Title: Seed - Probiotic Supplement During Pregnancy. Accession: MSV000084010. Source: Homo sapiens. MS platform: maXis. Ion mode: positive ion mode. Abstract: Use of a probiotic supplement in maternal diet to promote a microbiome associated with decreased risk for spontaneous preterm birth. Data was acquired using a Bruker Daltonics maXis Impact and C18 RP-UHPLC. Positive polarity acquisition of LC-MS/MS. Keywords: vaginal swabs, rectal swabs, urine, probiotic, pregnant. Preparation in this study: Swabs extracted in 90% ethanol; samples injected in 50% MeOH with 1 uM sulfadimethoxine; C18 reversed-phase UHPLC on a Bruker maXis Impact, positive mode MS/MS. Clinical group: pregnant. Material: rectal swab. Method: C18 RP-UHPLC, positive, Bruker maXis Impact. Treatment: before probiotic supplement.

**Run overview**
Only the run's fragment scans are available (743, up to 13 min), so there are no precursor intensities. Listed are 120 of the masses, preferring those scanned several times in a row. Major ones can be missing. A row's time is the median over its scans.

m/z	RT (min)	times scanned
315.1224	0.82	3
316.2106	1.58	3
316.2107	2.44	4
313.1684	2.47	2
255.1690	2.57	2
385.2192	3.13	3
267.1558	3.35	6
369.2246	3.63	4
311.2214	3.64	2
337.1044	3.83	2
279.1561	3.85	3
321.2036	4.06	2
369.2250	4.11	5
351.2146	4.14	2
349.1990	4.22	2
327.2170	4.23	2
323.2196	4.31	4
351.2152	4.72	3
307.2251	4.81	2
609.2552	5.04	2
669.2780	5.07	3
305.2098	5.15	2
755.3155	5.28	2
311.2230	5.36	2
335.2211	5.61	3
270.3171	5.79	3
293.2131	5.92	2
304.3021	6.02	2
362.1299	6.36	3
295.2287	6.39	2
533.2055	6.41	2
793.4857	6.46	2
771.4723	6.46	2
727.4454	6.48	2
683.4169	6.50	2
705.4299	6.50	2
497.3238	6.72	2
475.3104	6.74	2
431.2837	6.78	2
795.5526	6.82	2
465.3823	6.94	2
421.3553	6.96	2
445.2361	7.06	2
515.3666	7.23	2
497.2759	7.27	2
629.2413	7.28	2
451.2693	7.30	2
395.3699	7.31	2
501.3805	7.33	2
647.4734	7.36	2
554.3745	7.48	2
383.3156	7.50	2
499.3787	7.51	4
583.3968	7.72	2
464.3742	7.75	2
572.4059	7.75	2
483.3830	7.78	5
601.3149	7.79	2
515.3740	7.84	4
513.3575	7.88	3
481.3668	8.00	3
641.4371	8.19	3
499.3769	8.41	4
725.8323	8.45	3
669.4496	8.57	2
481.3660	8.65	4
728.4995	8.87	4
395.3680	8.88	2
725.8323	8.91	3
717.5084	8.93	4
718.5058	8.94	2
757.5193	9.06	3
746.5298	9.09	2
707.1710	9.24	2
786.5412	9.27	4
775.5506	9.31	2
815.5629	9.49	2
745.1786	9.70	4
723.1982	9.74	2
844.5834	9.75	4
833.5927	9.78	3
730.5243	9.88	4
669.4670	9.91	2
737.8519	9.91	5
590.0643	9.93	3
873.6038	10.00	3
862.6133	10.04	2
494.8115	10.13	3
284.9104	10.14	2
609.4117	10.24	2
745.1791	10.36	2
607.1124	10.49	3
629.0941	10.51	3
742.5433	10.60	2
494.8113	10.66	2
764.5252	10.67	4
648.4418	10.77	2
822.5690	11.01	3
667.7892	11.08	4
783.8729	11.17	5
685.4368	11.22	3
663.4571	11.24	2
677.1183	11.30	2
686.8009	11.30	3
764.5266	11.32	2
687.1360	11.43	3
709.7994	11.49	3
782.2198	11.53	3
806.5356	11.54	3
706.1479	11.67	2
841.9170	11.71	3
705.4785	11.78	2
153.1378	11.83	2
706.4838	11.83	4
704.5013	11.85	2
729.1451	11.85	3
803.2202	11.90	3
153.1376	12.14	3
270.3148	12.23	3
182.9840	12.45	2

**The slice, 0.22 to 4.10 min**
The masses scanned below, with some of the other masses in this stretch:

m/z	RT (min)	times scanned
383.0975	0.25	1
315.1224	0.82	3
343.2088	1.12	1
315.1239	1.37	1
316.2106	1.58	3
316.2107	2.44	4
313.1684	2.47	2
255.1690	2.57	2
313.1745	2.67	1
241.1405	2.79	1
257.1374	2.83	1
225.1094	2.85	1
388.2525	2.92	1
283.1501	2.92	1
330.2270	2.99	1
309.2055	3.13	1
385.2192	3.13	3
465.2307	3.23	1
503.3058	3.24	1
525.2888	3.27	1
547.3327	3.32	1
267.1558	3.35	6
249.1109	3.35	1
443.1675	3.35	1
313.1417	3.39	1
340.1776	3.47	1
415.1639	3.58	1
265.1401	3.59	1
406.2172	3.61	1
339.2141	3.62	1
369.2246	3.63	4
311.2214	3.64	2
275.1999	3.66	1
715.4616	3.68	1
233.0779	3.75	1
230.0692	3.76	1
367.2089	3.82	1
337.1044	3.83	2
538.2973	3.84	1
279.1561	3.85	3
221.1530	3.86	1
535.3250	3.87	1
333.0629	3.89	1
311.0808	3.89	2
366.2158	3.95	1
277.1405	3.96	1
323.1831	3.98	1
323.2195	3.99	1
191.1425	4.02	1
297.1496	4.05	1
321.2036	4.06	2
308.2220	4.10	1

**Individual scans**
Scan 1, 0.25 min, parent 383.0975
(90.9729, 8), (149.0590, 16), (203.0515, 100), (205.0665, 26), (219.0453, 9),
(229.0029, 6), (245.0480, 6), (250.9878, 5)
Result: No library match. Ranked ion formulas (unconfirmed): C18H18ClF2N2O3+ 0.41.

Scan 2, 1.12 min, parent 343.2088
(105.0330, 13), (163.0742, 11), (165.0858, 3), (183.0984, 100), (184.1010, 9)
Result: Composition C16H32NaO6+; not identified further.
Peak assignments:
163.0742 C10H11O2+
105.0330 C7H5O+

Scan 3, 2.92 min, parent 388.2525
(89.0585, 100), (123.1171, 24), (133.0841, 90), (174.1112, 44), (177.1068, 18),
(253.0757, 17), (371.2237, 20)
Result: Composition C16H38NO9+; not identified further. Class: Organooxygen compounds.
Peak assignments:
371.2237 C16H35O9+ (NH3 lost)
174.1112 C8H16NO3+
133.0841 C6H13O3+
123.1171 C9H15+
89.0585 C4H9O2+

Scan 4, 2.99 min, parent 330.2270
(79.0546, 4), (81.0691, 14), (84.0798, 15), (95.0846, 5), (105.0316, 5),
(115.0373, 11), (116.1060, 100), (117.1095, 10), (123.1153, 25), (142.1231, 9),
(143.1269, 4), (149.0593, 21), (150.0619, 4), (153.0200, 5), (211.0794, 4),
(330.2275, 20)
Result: C17H32NO5+; most likely C17H31NO5 as [M+H]+. No structure assigned. Class: Fatty Acyls.
Peak assignments:
330.2275 precursor
149.0593 C9H9O2+
142.1231 C8H16NO+
123.1153 C9H15+
116.1060 C6H14NO+
115.0373 C5H7O3+
105.0316 C7H5O+
95.0846 C7H11+
84.0798 C5H10N+
81.0691 C6H9+
Ranked candidates for C17H31NO5 [M+H]+:
COCCN1C(C)(C)CC(OC(=O)CCCC(=O)O)CC1(C)C (in silico) 9%
COCCN1C(C)(C)CC(OC(=O)CCC(=O)OC)CC1(C)C (in silico) 6%
not listed 85%

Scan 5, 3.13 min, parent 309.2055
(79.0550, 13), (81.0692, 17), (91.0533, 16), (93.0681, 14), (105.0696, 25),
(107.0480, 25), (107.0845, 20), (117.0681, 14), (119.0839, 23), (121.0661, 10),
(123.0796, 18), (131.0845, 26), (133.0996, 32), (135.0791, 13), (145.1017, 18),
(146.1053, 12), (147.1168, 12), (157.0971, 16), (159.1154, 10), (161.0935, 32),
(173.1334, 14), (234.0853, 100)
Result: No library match. No confident formula. Small ions: 79.0550 C6H7+.

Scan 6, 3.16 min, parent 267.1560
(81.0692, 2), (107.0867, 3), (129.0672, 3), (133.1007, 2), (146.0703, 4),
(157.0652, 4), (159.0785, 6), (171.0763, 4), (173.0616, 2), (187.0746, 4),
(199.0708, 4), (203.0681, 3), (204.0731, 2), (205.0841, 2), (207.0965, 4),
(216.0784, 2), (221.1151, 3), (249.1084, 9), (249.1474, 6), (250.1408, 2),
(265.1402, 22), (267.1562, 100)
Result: Ion formula probably C13H24NaO4+. This scan alone may not settle the call.

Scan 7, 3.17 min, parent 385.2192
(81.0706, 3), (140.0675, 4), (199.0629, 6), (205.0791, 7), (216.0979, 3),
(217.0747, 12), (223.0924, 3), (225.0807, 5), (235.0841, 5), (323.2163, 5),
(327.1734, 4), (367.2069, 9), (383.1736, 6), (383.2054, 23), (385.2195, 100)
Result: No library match. No confident formula. Mass differences fit H2O to 367.2069. Small ions: 81.0706 C6H9+.

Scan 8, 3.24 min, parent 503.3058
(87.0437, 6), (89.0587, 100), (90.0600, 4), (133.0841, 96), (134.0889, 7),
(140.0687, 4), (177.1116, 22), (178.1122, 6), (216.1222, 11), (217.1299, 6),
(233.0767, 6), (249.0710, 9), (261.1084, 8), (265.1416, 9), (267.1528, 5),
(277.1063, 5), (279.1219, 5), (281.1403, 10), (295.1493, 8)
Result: Formula C22H46O12, ion [M+H]+. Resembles undecaethylene glycol (OCCOCCOCCOCCOCCOCCOCCOCCOCCOCCOCCO) but not peak for peak; possibly an isomer. Belongs to Organic oxygen compounds > Organooxygen compounds.
Peak assignments:
177.1116 C8H17O4+
133.0841 C6H13O3+
89.0587 C4H9O2+
87.0437 C4H7O2+

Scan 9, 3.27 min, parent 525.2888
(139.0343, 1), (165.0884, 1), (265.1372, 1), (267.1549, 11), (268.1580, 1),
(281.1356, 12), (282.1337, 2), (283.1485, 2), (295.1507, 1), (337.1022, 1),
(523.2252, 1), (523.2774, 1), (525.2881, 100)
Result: Appears at about the same time as scan 8, and together they fit one molecule, C22H46O12, as [M+H]+ there and [M+Na]+ here. Likely undecaethylene glycol, OCCOCCOCCOCCOCCOCCOCCOCCOCCOCCOCCO (C22H46O12, [M+Na]+). Class: Organooxygen compounds. This ion alone may not settle the call.

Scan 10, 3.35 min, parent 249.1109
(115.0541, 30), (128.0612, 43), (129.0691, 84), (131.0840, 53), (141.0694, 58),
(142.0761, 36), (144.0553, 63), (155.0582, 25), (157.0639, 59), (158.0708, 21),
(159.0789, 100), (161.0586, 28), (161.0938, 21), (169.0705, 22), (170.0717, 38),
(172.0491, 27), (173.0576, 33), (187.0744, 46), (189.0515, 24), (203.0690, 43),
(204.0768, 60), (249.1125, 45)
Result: Composition C14H17O4+; not identified further.
Peak assignments:
249.1125 precursor
203.0690 C12H11O3+ (C2H6O lost)
189.0515 C11H9O3+ (C3H8O lost)
187.0744 C12H11O2+ (C2H6O2 lost)
173.0576 C11H9O2+ (C3H8O2 lost)
161.0938 C11H13O+ (C3H4O3 lost)
161.0586 C10H9O2+ (C4H8O2 lost)
159.0789 C11H11O+ (C3H6O3 lost)
157.0639 C11H9O+ (C3H8O3 lost)
141.0694 C11H9+
131.0840 C10H11+
129.0691 C10H9+
115.0541 C9H7+

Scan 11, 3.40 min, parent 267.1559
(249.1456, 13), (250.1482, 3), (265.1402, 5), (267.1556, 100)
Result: [M+Na]+ of C13H24O4; a weak lead is Brassylic acid, O=C(O)CCCCCCCCCCCC(=O)O or something close to it.
Peak assignments:
267.1556 precursor
249.1456 C13H22NaO3+ (H2O lost)
Ranked candidates for C13H24O4 [M+Na]+:
Brassylic acid, O=C(O)CCCCCCCCCCCC(=O)O 41%
7-Megastigmene-3,5,6,9-tetraol, CC(O)C=CC1(O)C(C)(C)CC(O)CC1(C)O 3%
not listed 56%

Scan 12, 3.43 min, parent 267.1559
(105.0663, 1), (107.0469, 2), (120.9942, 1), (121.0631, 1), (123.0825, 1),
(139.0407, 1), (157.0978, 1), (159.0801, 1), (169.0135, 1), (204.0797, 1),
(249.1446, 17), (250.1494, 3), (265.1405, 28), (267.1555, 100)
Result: Composition C13H24NaO4+; not identified further.

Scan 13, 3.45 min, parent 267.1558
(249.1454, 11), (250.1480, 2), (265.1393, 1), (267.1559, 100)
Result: [M+Na]+ of C13H24O4; a weak lead is Brassylic acid, O=C(O)CCCCCCCCCCCC(=O)O or something close to it.
Peak assignments:
267.1559 precursor
249.1454 C13H22NaO3+ (H2O lost)
Ranked candidates for C13H24O4 [M+Na]+:
Brassylic acid, O=C(O)CCCCCCCCCCCC(=O)O 41%
7-Megastigmene-3,5,6,9-tetraol, CC(O)C=CC1(O)C(C)(C)CC(O)CC1(C)O 3%
not listed 56%

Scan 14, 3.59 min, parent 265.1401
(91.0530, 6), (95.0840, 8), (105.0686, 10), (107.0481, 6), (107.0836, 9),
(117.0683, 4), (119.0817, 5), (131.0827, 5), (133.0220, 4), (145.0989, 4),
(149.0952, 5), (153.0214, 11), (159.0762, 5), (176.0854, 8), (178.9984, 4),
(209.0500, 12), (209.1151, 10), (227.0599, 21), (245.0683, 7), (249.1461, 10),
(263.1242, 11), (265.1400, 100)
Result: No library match. No confident formula. Mass differences fit C6H10O4 to 119.0817.

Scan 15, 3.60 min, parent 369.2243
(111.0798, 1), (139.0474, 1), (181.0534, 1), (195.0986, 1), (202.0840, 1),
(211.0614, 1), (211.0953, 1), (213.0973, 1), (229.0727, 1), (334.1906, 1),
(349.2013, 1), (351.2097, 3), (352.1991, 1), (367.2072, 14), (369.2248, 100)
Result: Ion formula probably C18H34NaO6+. This scan alone may not settle the call.

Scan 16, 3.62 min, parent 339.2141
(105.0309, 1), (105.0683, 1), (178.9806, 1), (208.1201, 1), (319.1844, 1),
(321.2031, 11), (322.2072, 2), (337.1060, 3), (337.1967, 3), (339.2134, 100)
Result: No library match. Ranked ion formulas (unconfirmed): C14H31N2O7+ 0.37; C17H32NaO5+ 0.09. Mass differences fit H2O to 321.2031.

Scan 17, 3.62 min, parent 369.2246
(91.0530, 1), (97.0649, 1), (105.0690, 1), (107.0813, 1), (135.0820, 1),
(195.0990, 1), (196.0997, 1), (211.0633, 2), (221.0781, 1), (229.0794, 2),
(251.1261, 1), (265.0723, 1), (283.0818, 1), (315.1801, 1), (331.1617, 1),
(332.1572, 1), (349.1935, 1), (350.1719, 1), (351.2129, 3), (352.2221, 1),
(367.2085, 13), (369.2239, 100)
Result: Ion formula probably C18H34NaO6+. This scan alone may not settle the call.

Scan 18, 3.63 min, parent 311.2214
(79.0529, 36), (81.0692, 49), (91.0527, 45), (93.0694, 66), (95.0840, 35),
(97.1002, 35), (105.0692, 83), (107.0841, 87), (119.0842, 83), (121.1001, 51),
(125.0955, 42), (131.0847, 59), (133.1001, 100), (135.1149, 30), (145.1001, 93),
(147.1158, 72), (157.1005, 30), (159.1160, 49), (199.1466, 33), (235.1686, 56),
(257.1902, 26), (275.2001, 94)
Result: Composition C18H31O4+; not identified further. Class: Fatty Acyls.
Peak assignments:
275.2001 C18H27O2+ (2 H2O lost)
257.1902 C18H25O+ (3 H2O lost)
235.1686 C15H23O2+ (C3H8O2 lost)
199.1466 C15H19+
159.1160 C12H15+
157.1005 C12H13+
147.1158 C11H15+
145.1001 C11H13+
135.1149 C10H15+
133.1001 C10H13+
131.0847 C10H11+
125.0955 C8H13O+
121.1001 C9H13+
119.0842 C9H11+
107.0841 C8H11+
105.0692 C8H9+
97.1002 C7H13+
95.0840 C7H11+
93.0694 C7H9+
91.0527 C7H7+
81.0692 C6H9+
79.0529 C6H7+

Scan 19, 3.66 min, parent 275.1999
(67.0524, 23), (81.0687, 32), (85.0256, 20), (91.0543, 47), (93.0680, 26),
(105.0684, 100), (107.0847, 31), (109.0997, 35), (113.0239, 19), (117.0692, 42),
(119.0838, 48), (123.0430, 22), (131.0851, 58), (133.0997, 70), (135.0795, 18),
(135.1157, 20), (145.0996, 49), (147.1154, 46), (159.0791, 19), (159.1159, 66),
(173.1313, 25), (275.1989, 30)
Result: Composition C18H27O2+; not identified further. Class: Fatty Acyls. May be an in-source fragment.
Peak assignments:
275.1989 precursor
173.1313 C13H17+
159.1159 C12H15+
159.0791 C11H11O+
147.1154 C11H15+
145.0996 C11H13+
135.1157 C10H15+
135.0795 C9H11O+
133.0997 C10H13+
131.0851 C10H11+
123.0430 C7H7O2+
119.0838 C9H11+
117.0692 C9H9+
109.0997 C8H13+
107.0847 C8H11+
105.0684 C8H9+
93.0680 C7H9+
91.0543 C7H7+
81.0687 C6H9+
67.0524 C5H7+

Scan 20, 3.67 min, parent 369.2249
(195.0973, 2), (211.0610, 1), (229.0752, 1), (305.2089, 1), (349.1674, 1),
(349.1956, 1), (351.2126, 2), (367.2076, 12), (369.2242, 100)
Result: C18H34NaO6+; most likely C18H34O6 as [M+Na]+. No structure assigned.

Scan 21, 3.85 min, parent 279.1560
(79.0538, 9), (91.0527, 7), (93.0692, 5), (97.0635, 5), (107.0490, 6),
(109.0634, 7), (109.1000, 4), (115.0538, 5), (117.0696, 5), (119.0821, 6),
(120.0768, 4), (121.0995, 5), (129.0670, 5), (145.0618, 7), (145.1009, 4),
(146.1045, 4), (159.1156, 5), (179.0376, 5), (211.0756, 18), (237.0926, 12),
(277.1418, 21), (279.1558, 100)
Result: Ion formula probably C16H23O4+. This scan alone may not settle the call.

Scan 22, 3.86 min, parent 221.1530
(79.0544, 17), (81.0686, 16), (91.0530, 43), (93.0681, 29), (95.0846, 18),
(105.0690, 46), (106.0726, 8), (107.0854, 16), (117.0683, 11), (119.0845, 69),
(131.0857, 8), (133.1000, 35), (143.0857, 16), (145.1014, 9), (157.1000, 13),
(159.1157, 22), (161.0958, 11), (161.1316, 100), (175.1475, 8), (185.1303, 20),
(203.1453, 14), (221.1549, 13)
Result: Composition C14H21O2+; not identified further.
Peak assignments:
185.1303 C14H17+ (2 H2O lost)
175.1475 C13H19+ (CH2O2 lost)
161.1316 C12H17+ (C2H4O2 lost)
161.0958 C11H13O+ (C3H8O lost)
159.1157 C12H15+ (C2H6O2 lost)
157.1000 C12H13+
145.1014 C11H13+ (C3H8O2 lost)
143.0857 C11H11+
133.1000 C10H13+ (C4H8O2 lost)
131.0857 C10H11+ (C4H10O2 lost)
119.0845 C9H11+
117.0683 C9H9+
107.0854 C8H11+
105.0690 C8H9+
95.0846 C7H11+
93.0681 C7H9+
91.0530 C7H7+
81.0686 C6H9+
79.0544 C6H7+

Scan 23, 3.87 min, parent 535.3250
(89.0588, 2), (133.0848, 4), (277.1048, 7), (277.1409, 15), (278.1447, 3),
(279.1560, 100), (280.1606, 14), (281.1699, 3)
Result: Composition C28H48NaO8+; not identified further.

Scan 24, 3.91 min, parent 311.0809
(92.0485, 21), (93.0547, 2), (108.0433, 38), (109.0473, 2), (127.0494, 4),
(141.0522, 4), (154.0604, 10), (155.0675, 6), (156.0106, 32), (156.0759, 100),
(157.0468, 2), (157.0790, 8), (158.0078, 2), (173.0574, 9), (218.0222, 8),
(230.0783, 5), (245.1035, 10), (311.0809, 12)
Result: Likely Sulfadimethoxine, COc1cc(NS(=O)(=O)c2ccc(N)cc2)nc(OC)n1 (C12H14N4O4S, [M+H]+). Class: Benzene and substituted derivatives.
Peak assignments:
311.0809 precursor
245.1035 C12H13N4O2+ (H2O2S lost)
218.0222 C6H8N3O4S+ from *S(=O)(=O)Nc1cc(OC)nc(OC)n1
156.0759 C6H10N3O2+ from *Nc1cc(OC)nc(OC)n1
156.0106 C6H6NO2S+ from *S(=O)(=O)c1ccc(N)cc1
154.0604 C6H8N3O2+ from *Nc1cc(OC)nc(OC)n1
127.0494 C5H7N2O2+
108.0433 C6H6NO+
92.0485 C6H6N+ from *c1ccc(N)cc1
Ranked candidates for C12H14N4O4S [M+H]+:
Sulfadimethoxine, COc1cc(NS(=O)(=O)c2ccc(N)cc2)nc(OC)n1 79%
sulphamoprine, COc1cc(OC)nc(NS(=O)(=O)c2ccc(N)cc2)n1 9%
Sulfadoxine, COc1ncnc(NS(=O)(=O)c2ccc(N)cc2)c1OC 5%
not listed 7%

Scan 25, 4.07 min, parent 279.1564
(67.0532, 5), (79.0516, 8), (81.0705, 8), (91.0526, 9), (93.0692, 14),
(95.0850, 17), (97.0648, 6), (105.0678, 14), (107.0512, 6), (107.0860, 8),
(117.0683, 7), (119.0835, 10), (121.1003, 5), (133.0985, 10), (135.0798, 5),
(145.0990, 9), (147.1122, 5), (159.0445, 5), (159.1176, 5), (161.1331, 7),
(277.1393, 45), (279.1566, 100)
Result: Ion formula probably C16H23O4+. This scan alone may not settle the call.
Peak assignments:
279.1566 precursor
161.1331 C12H17+
159.1176 C12H15+
145.0990 C11H13+
135.0798 C9H11O+
133.0985 C10H13+
121.1003 C9H13+
119.0835 C9H11+
117.0683 C9H9+
107.0860 C8H11+
105.0678 C8H9+
97.0648 C6H9O+
95.0850 C7H11+
93.0692 C7H9+
91.0526 C7H7+
81.0705 C6H9+
67.0532 C5H7+

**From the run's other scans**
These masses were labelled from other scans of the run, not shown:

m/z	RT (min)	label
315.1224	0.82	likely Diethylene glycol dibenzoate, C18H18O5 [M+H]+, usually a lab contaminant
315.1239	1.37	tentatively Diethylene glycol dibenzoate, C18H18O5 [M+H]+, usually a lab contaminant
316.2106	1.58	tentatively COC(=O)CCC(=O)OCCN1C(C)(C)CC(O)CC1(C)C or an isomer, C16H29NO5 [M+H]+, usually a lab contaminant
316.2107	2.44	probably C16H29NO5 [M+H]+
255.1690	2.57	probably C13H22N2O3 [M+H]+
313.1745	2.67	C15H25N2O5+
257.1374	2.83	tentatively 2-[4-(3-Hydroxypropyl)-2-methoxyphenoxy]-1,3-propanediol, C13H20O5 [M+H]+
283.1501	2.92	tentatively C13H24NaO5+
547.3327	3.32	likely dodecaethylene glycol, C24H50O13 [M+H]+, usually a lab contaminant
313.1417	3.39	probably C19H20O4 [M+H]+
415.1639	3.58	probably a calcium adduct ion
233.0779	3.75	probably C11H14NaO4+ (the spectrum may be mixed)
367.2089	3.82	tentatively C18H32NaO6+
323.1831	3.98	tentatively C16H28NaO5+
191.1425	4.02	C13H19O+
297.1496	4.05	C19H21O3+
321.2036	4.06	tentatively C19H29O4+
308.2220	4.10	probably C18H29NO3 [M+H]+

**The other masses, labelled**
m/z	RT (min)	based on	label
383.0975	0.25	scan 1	no label
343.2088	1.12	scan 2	C16H32NaO6+
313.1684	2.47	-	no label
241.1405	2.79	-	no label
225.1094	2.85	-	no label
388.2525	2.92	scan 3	C16H38NO9+
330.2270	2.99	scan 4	probably C17H31NO5 [M+H]+
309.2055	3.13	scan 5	no label
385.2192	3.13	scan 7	no label
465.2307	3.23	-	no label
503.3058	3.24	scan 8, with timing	probably [M+H]+ of the molecule that gives 525.2888 (likely undecaethylene glycol), usually a lab contaminant
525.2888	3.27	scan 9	likely undecaethylene glycol, C22H46O12 [M+Na]+, usually a lab contaminant
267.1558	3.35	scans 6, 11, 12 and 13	tentatively Brassylic acid or an isomer, C13H24O4 [M+Na]+, usually a lab contaminant
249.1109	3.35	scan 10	C14H17O4+
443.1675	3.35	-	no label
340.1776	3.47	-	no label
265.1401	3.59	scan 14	no label
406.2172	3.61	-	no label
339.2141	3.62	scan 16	no label
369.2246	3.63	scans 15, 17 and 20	probably C18H34O6 [M+Na]+
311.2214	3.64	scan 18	C18H31O4+
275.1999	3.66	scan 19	C18H27O2+
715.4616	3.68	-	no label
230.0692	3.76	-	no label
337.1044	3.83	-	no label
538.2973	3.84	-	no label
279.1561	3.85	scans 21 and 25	tentatively C16H23O4+
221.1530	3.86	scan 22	C14H21O2+
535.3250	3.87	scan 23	C28H48NaO8+
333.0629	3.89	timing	probably [M+Na]+ of the molecule that gives 311.0808 (likely Sulfadimethoxine), often an added standard
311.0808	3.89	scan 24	likely Sulfadimethoxine, C12H14N4O4S [M+H]+, often an added standard
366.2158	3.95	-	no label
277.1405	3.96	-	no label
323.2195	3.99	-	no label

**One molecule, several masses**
- At 3.27 min, 2 masses probably come from one molecule, likely undecaethylene glycol (C22H46O12), usually a lab contaminant: 525.2888 [M+Na]+ and 503.3058 [M+H]+.
- At 3.89 min, 2 masses probably come from one molecule, likely Sulfadimethoxine (C12H14N4O4S), often an added standard: 311.0808 [M+H]+ and 333.0629 [M+Na]+.